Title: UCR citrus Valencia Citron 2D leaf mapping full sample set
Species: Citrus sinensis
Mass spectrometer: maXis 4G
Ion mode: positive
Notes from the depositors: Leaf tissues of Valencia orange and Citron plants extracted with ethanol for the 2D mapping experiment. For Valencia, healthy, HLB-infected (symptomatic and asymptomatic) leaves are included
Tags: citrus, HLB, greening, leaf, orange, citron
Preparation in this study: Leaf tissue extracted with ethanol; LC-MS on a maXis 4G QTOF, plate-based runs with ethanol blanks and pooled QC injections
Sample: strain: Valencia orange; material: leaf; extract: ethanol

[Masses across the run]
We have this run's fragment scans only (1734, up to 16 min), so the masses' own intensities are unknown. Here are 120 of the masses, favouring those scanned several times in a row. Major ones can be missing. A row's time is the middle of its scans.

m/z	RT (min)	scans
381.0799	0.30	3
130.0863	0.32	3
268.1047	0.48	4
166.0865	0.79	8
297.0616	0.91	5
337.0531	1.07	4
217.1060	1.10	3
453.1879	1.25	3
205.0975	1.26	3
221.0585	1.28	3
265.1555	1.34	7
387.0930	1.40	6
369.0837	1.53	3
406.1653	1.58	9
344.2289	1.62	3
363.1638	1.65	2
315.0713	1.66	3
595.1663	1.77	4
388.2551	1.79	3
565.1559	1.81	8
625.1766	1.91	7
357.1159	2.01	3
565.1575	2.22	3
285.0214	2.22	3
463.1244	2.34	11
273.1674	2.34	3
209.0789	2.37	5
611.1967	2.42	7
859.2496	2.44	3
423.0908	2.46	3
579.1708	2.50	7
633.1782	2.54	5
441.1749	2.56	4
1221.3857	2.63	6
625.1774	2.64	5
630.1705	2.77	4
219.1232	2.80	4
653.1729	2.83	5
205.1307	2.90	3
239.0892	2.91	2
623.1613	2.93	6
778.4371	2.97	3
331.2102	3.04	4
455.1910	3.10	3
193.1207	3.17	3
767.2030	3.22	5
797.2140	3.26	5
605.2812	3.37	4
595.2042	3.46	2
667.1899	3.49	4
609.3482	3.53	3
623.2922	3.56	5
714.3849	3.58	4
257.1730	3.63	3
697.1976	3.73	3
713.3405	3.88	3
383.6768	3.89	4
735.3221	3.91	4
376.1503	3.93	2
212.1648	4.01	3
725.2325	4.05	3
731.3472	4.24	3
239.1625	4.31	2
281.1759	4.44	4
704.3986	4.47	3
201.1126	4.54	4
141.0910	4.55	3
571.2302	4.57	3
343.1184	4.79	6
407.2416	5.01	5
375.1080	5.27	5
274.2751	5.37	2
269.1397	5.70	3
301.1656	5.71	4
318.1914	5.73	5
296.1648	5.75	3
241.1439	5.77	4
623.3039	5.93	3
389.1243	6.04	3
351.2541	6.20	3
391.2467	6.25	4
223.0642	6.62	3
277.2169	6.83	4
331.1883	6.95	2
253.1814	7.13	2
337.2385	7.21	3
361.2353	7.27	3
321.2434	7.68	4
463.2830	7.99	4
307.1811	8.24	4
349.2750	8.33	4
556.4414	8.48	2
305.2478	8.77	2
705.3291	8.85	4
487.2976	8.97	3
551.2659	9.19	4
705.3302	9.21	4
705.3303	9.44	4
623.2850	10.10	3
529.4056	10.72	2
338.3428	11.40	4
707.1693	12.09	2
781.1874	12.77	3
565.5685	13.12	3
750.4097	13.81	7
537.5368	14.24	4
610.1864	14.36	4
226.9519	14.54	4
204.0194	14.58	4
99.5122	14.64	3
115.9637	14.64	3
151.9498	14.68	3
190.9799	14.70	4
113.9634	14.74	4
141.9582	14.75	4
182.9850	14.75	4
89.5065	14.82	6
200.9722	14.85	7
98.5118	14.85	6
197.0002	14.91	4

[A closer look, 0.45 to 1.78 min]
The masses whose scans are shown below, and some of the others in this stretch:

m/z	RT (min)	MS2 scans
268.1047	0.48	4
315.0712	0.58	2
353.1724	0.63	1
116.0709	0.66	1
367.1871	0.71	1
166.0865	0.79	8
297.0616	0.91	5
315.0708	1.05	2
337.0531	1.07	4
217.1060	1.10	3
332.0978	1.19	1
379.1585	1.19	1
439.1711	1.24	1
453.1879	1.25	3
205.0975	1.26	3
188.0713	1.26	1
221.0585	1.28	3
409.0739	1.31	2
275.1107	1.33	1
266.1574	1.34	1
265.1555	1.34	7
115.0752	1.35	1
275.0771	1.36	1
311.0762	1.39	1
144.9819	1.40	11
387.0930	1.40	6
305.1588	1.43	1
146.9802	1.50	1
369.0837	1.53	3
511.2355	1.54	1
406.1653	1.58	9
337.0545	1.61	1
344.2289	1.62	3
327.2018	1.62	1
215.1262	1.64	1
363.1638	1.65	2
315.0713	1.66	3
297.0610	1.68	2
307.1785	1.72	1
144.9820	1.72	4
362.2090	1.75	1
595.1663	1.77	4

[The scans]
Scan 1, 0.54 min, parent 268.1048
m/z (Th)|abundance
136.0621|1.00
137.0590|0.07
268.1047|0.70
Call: C10H14N5O4+; most likely C10H13N5O4 as [M+H]+. No structure assigned. Class: Purine nucleosides.
Peak formulas, by exact mass: 136.0621 = C5H6N5+; 268.1047 = C10H14N5O4+ (precursor)
Structure candidates for C10H13N5O4 [M+H]+, most likely first: Adenosine, Nc1ncnc2c1ncn2C1OC(CO)C(O)C1O: 11%; not listed: 89%

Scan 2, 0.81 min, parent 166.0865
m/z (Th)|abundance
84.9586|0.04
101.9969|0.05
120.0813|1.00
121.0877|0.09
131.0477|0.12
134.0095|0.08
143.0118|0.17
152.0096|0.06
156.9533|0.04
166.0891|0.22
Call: Ion formula C9H12NO2+; adduct and structure open.
Peak formulas, by exact mass: 120.0813 = C8H10N+ (loss of CH2O2); 131.0477 = C9H7O+ (loss of H2O + NH3)
Structure candidates, most likely first: Cinnamic acid, O=C(O)C=Cc1ccccc1 as [M+NH4]+: 29%; Phenylalanine, NC(Cc1ccccc1)C(=O)O as [M+H]+: 9%; not listed: 62%

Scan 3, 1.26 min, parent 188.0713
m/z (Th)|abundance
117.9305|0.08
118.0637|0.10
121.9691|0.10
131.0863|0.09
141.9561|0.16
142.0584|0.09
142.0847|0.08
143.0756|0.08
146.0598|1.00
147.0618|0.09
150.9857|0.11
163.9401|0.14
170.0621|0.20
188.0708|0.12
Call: Ion formula C11H10NO2+; adduct and structure open.
Peak formulas, by exact mass: 118.0637 = C8H8N+ (loss of C3H2O2); 146.0598 = C9H8NO+ (loss of C2H2O); 188.0708 = C11H10NO2+ (precursor)

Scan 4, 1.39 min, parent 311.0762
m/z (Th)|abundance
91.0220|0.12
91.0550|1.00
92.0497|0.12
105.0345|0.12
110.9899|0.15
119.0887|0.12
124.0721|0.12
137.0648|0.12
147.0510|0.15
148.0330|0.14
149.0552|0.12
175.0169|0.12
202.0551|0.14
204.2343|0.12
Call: Not annotated.

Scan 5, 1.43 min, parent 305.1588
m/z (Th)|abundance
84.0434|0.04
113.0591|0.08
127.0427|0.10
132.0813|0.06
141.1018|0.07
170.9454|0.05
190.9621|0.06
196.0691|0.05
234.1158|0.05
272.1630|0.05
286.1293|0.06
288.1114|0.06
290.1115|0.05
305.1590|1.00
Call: Ion formula probably C12H26NaO7+. Another ion of the same compound would help confirm this.

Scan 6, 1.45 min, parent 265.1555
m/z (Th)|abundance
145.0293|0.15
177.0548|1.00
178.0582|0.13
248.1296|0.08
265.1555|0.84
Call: Putatively Feruloylputrescine (C14H20N2O3, [M+H]+): C(CCN)CNC(=O)C=Cc1ccc(O)c(OC)c1. Belongs to Cinnamic acids and derivatives.
Peak formulas, by exact mass: 145.0293 = C9H5O2+; 177.0548 = C10H9O3+ feruloyl acylium; 265.1555 = C14H21N2O3+ (precursor)

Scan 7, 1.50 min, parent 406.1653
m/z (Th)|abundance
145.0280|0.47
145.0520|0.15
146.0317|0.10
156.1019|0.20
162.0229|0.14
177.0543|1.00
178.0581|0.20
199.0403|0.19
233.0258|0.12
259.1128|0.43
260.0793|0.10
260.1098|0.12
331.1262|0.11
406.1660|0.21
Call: C24H24NO5+; most likely C24H23NO5 as [M+H]+. No structure assigned. A better scan would help confirm this.
Peak formulas, by exact mass: 145.0280 = C9H5O2+; 156.1019 = C8H14NO2+; 177.0543 = C10H9O3+; 259.1128 = C19H15O+; 406.1660 = C24H24NO5+ (precursor)

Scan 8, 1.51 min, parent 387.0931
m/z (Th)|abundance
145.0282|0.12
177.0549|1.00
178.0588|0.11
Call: [M+H]+ of C16H18O11; best candidate, uncertain: O-Feruloylgalactaric acid, COc1cc(C=CC(=O)OC(C(=O)O)C(O)C(O)C(O)C(=O)O)ccc1O.
Peak formulas, by exact mass: 145.0282 = C9H5O2+; 177.0549 = C10H9O3+
Structure candidates for C16H18O11 [M+H]+, most likely first: O-Feruloylgalactaric acid, COc1cc(C=CC(=O)OC(C(=O)O)C(O)C(O)C(O)C(=O)O)ccc1O: 50%; not listed: 50%

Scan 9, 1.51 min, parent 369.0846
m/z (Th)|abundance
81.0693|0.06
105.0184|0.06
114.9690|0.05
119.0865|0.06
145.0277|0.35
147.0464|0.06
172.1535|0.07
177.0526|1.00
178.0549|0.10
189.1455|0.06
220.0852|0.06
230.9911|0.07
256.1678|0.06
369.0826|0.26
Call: Ion formula probably C16H17O10+. A better scan would help confirm this. Much of the strong signal is not assigned to this ion.

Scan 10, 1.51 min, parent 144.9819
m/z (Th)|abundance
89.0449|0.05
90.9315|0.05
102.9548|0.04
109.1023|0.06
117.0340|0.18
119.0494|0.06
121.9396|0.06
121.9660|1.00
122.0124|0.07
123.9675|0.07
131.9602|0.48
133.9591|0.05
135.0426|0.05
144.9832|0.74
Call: Reads as inorganic or metal-containing ion.

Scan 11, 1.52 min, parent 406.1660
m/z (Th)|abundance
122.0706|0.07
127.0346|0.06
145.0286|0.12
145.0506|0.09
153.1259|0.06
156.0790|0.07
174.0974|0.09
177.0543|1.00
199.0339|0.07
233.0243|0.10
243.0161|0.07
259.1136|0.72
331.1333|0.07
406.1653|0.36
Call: Ion formula probably C24H24NO5+.
Peak formulas, by exact mass: 145.0286 = C9H5O2+; 153.1259 = C10H17O+; 156.0790 = C11H10N+; 177.0543 = C10H9O3+; 331.1333 = C22H19O3+ (loss of C2H5NO2); 406.1653 = C24H24NO5+ (precursor)

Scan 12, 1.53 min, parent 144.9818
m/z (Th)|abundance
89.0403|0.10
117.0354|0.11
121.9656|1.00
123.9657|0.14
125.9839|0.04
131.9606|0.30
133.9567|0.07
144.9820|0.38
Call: Reads as inorganic or metal-containing ion.

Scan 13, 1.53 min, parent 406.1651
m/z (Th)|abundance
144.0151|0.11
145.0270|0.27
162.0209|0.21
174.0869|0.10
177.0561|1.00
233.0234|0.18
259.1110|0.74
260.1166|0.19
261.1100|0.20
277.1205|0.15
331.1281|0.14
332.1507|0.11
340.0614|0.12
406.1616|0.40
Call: Ion formula probably C24H24NO5+.
Peak formulas, by exact mass: 145.0270 = C9H5O2+; 259.1110 = C19H15O+; 261.1100 = C15H17O4+; 277.1205 = C19H17O2+; 406.1616 = C24H24NO5+ (precursor)

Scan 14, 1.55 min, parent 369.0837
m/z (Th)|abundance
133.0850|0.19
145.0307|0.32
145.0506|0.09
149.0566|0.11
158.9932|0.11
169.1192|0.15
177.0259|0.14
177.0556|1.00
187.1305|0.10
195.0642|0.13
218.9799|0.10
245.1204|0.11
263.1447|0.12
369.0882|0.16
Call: Ion formula probably C16H17O10+. A better scan would help confirm this.
Peak formulas, by exact mass: 158.9932 = C5H3O6+; 177.0556 = C10H9O3+; 195.0642 = C10H11O4+

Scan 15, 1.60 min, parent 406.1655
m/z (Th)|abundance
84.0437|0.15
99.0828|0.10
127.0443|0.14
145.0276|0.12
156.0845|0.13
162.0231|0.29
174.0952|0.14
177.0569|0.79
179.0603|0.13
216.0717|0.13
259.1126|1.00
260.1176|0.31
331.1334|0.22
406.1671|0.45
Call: C24H24NO5+; most likely C24H23NO5 as [M+H]+. No structure assigned. A better scan would help confirm this.
Peak formulas, by exact mass: 84.0437 = C4H6NO+; 145.0276 = C9H5O2+; 259.1126 = C19H15O+; 331.1334 = C22H19O3+ (loss of C2H5NO2); 406.1671 = C24H24NO5+ (precursor)

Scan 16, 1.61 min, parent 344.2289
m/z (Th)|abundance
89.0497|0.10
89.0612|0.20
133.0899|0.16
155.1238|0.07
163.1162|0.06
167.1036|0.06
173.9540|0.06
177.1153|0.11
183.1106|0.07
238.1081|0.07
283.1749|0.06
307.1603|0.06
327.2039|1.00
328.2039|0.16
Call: Ion formula C14H34NO8+; adduct and structure open. A better scan would help confirm this.

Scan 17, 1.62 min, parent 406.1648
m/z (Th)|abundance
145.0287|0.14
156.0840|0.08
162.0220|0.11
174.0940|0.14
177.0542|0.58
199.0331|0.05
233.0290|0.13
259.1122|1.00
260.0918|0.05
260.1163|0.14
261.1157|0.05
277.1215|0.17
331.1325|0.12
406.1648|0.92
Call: Ion formula probably C24H24NO5+. A better scan would help confirm this.
Peak formulas, by exact mass: 145.0287 = C9H5O2+; 177.0542 = C10H9O3+; 259.1122 = C19H15O+; 260.0918 = C14H14NO4+; 277.1215 = C19H17O2+; 331.1325 = C22H19O3+ (loss of C2H5NO2); 406.1648 = C24H24NO5+ (precursor)

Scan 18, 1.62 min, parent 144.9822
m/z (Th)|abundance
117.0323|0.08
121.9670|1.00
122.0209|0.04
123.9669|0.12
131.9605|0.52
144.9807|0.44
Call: Reads as inorganic or metal-containing ion.

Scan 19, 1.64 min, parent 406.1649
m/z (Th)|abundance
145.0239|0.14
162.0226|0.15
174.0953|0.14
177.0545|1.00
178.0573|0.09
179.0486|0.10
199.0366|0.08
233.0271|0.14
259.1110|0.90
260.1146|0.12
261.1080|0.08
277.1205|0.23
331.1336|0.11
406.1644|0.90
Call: Ion formula probably C24H24NO5+. A better scan would help confirm this.
Peak formulas, by exact mass: 177.0545 = C10H9O3+; 179.0486 = C13H7O+; 259.1110 = C19H15O+; 277.1205 = C19H17O2+; 331.1336 = C22H19O3+ (loss of C2H5NO2); 406.1644 = C24H24NO5+ (precursor)

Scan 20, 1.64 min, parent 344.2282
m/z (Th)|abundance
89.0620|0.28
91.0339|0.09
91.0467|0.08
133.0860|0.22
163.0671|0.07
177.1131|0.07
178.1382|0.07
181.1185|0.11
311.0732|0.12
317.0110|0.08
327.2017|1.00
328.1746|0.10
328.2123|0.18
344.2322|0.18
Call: heptaethylene glycol, OCCOCCOCCOCCOCCOCCOCCO; C14H30O8, [M+NH4]+. No standard was run. Class: Organooxygen compounds. A better scan would help confirm this.
Peak formulas, by exact mass: 133.0860 = C6H13O3+ (*CCOCCOCCO); 177.1131 = C8H17O4+ (*CCOCCOCCOCCO); 327.2017 = C14H31O8+ (loss of NH3)
Structure candidates for C14H30O8 [M+NH4]+, most likely first: heptaethylene glycol, OCCOCCOCCOCCOCCOCCOCCO: 91%; not listed: 9%

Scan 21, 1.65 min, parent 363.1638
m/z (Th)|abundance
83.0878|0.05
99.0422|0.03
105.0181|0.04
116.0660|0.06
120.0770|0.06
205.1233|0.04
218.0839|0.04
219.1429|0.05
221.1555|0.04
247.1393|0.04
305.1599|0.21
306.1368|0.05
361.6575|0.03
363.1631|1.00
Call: Not annotated.

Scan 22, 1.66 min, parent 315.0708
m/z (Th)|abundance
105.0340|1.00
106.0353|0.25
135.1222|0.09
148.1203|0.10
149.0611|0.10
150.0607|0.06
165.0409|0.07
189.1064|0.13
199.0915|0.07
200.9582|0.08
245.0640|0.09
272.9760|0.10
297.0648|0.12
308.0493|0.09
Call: [M+H]+ of C13H14O9; best candidate, uncertain: 2-benzoyloxy-3,4,5-trihydroxyhexanedioic acid, O=C(OC(C(=O)O)C(O)C(O)C(O)C(=O)O)c1ccccc1. A better scan would help confirm this.
Peak formulas, by exact mass: 105.0340 = C7H5O+; 245.0640 = C10H13O7+ (loss of C3H2O2)
Structure candidates for C13H14O9 [M+H]+, most likely first: 2-benzoyloxy-3,4,5-trihydroxyhexanedioic acid, O=C(OC(C(=O)O)C(O)C(O)C(O)C(=O)O)c1ccccc1: 59%; not listed: 41%

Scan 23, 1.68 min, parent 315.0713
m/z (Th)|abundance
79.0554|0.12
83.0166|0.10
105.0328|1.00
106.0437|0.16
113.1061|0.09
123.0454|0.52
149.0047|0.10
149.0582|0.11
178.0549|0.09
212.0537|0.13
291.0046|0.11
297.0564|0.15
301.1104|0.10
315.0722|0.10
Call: [M+H]+ of C13H14O9; best candidate, uncertain: 2-benzoyloxy-3,4,5-trihydroxyhexanedioic acid, O=C(OC(C(=O)O)C(O)C(O)C(O)C(=O)O)c1ccccc1. A better scan would help confirm this.
Peak formulas, by exact mass: 79.0554 = C6H7+; 105.0328 = C7H5O+; 149.0582 = C9H9O2+; 315.0722 = C13H15O9+ (precursor)
Structure candidates for C13H14O9 [M+H]+, most likely first: 2-benzoyloxy-3,4,5-trihydroxyhexanedioic acid, O=C(OC(C(=O)O)C(O)C(O)C(O)C(=O)O)c1ccccc1: 59%; not listed: 41%

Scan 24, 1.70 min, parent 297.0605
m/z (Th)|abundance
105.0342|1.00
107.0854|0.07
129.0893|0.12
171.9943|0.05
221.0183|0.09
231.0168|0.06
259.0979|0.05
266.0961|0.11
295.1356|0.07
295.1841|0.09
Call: Elutes with scan 22, and together they fit one molecule, C13H14O9, as [M+H]+ there and [M+H-H2O]+ here. The ion is then C13H13O8+.
Peak formulas, by exact mass: 105.0342 = C7H5O+
Structure candidates for C13H12O8 [M+H]+, most likely first: 2-(2-benzoyloxy-2-oxoethyl)-2-hydroxybutanedioic acid, O=C(O)CC(O)(CC(=O)OC(=O)c1ccccc1)C(=O)O: 8%; 2-benzoyloxypropane-1,2,3-tricarboxylic acid, O=C(O)CC(CC(=O)O)(OC(=O)c1ccccc1)C(=O)O: 5%; not listed: 87%

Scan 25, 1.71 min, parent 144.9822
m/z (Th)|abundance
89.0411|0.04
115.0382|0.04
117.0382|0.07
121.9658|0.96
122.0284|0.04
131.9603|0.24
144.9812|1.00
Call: Reads as inorganic or metal-containing ion.

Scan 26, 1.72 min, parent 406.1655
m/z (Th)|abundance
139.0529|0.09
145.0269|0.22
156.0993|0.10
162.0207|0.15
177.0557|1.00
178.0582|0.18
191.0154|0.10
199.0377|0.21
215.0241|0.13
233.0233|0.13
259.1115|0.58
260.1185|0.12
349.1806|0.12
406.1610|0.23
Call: Ion formula probably C24H24NO5+.
Peak formulas, by exact mass: 139.0529 = C11H7+; 145.0269 = C9H5O2+; 199.0377 = C12H7O3+; 259.1115 = C19H15O+; 406.1610 = C24H24NO5+ (precursor)

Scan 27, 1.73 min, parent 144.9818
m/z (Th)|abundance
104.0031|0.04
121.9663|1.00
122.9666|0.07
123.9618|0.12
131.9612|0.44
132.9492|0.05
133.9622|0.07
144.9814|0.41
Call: Reads as inorganic or metal-containing ion.

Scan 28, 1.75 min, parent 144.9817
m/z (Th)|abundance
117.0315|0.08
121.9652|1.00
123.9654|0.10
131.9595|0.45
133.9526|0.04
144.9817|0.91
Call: Reads as inorganic or metal-containing ion.

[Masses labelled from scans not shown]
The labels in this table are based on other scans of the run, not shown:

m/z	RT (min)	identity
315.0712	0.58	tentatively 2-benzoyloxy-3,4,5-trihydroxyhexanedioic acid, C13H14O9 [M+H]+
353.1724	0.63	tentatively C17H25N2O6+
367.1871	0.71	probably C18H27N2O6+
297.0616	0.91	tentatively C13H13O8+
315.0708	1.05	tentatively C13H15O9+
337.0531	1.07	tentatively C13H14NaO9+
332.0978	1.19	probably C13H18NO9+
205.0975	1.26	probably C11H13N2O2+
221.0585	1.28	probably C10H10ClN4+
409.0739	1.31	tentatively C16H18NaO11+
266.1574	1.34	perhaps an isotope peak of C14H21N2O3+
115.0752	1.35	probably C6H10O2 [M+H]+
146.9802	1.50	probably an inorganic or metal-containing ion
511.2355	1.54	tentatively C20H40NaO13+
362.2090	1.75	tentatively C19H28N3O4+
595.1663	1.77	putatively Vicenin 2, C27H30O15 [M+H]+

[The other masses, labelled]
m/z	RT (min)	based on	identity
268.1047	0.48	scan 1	probably C10H13N5O4 [M+H]+
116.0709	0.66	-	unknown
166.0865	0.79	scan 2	C9H12NO2+
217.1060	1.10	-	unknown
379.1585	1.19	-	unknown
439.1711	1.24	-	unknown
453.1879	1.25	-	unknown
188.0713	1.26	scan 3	C11H10NO2+
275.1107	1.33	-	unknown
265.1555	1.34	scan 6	putatively Feruloylputrescine, C14H20N2O3 [M+H]+
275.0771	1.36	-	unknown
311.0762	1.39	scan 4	unknown
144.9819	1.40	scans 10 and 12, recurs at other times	probably an inorganic or metal-containing ion (perhaps background, or a peak's tail)
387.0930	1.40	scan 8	tentatively O-Feruloylgalactaric acid, C16H18O11 [M+H]+
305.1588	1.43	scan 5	tentatively C12H26NaO7+
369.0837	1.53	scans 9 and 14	tentatively C16H17O10+ (the spectrum may be mixed)
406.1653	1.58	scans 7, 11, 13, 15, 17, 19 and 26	probably C24H23NO5 [M+H]+
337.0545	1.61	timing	probably [M+Na]+ of the molecule that gives 315.0713 (C13H14O9)
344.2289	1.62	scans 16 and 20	likely heptaethylene glycol, C14H30O8 [M+NH4]+, usually a lab contaminant
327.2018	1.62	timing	probably [M+H]+ of the molecule that gives 344.2289 (likely heptaethylene glycol), usually a lab contaminant
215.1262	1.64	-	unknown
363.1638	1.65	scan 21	unknown
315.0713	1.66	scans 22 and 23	tentatively 2-benzoyloxy-3,4,5-trihydroxyhexanedioic acid, C13H14O9 [M+H]+
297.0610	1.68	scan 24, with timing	probably [M+H-H2O]+ of the molecule that gives 315.0713 (C13H14O9)
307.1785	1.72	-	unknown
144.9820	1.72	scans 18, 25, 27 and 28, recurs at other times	probably an inorganic or metal-containing ion (perhaps background, or a peak's tail)

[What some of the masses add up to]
- At 1.62 min, 2 masses probably come from one molecule, likely heptaethylene glycol (C14H30O8), usually a lab contaminant: 344.2289 [M+NH4]+ and 327.2018 [M+H]+.
- At 1.66 min, 3 masses probably come from one molecule, tentatively 2-benzoyloxy-3,4,5-trihydroxyhexanedioic acid (C13H14O9): 315.0713 [M+H]+, 337.0545 [M+Na]+ and 297.0610 [M+H-H2O]+.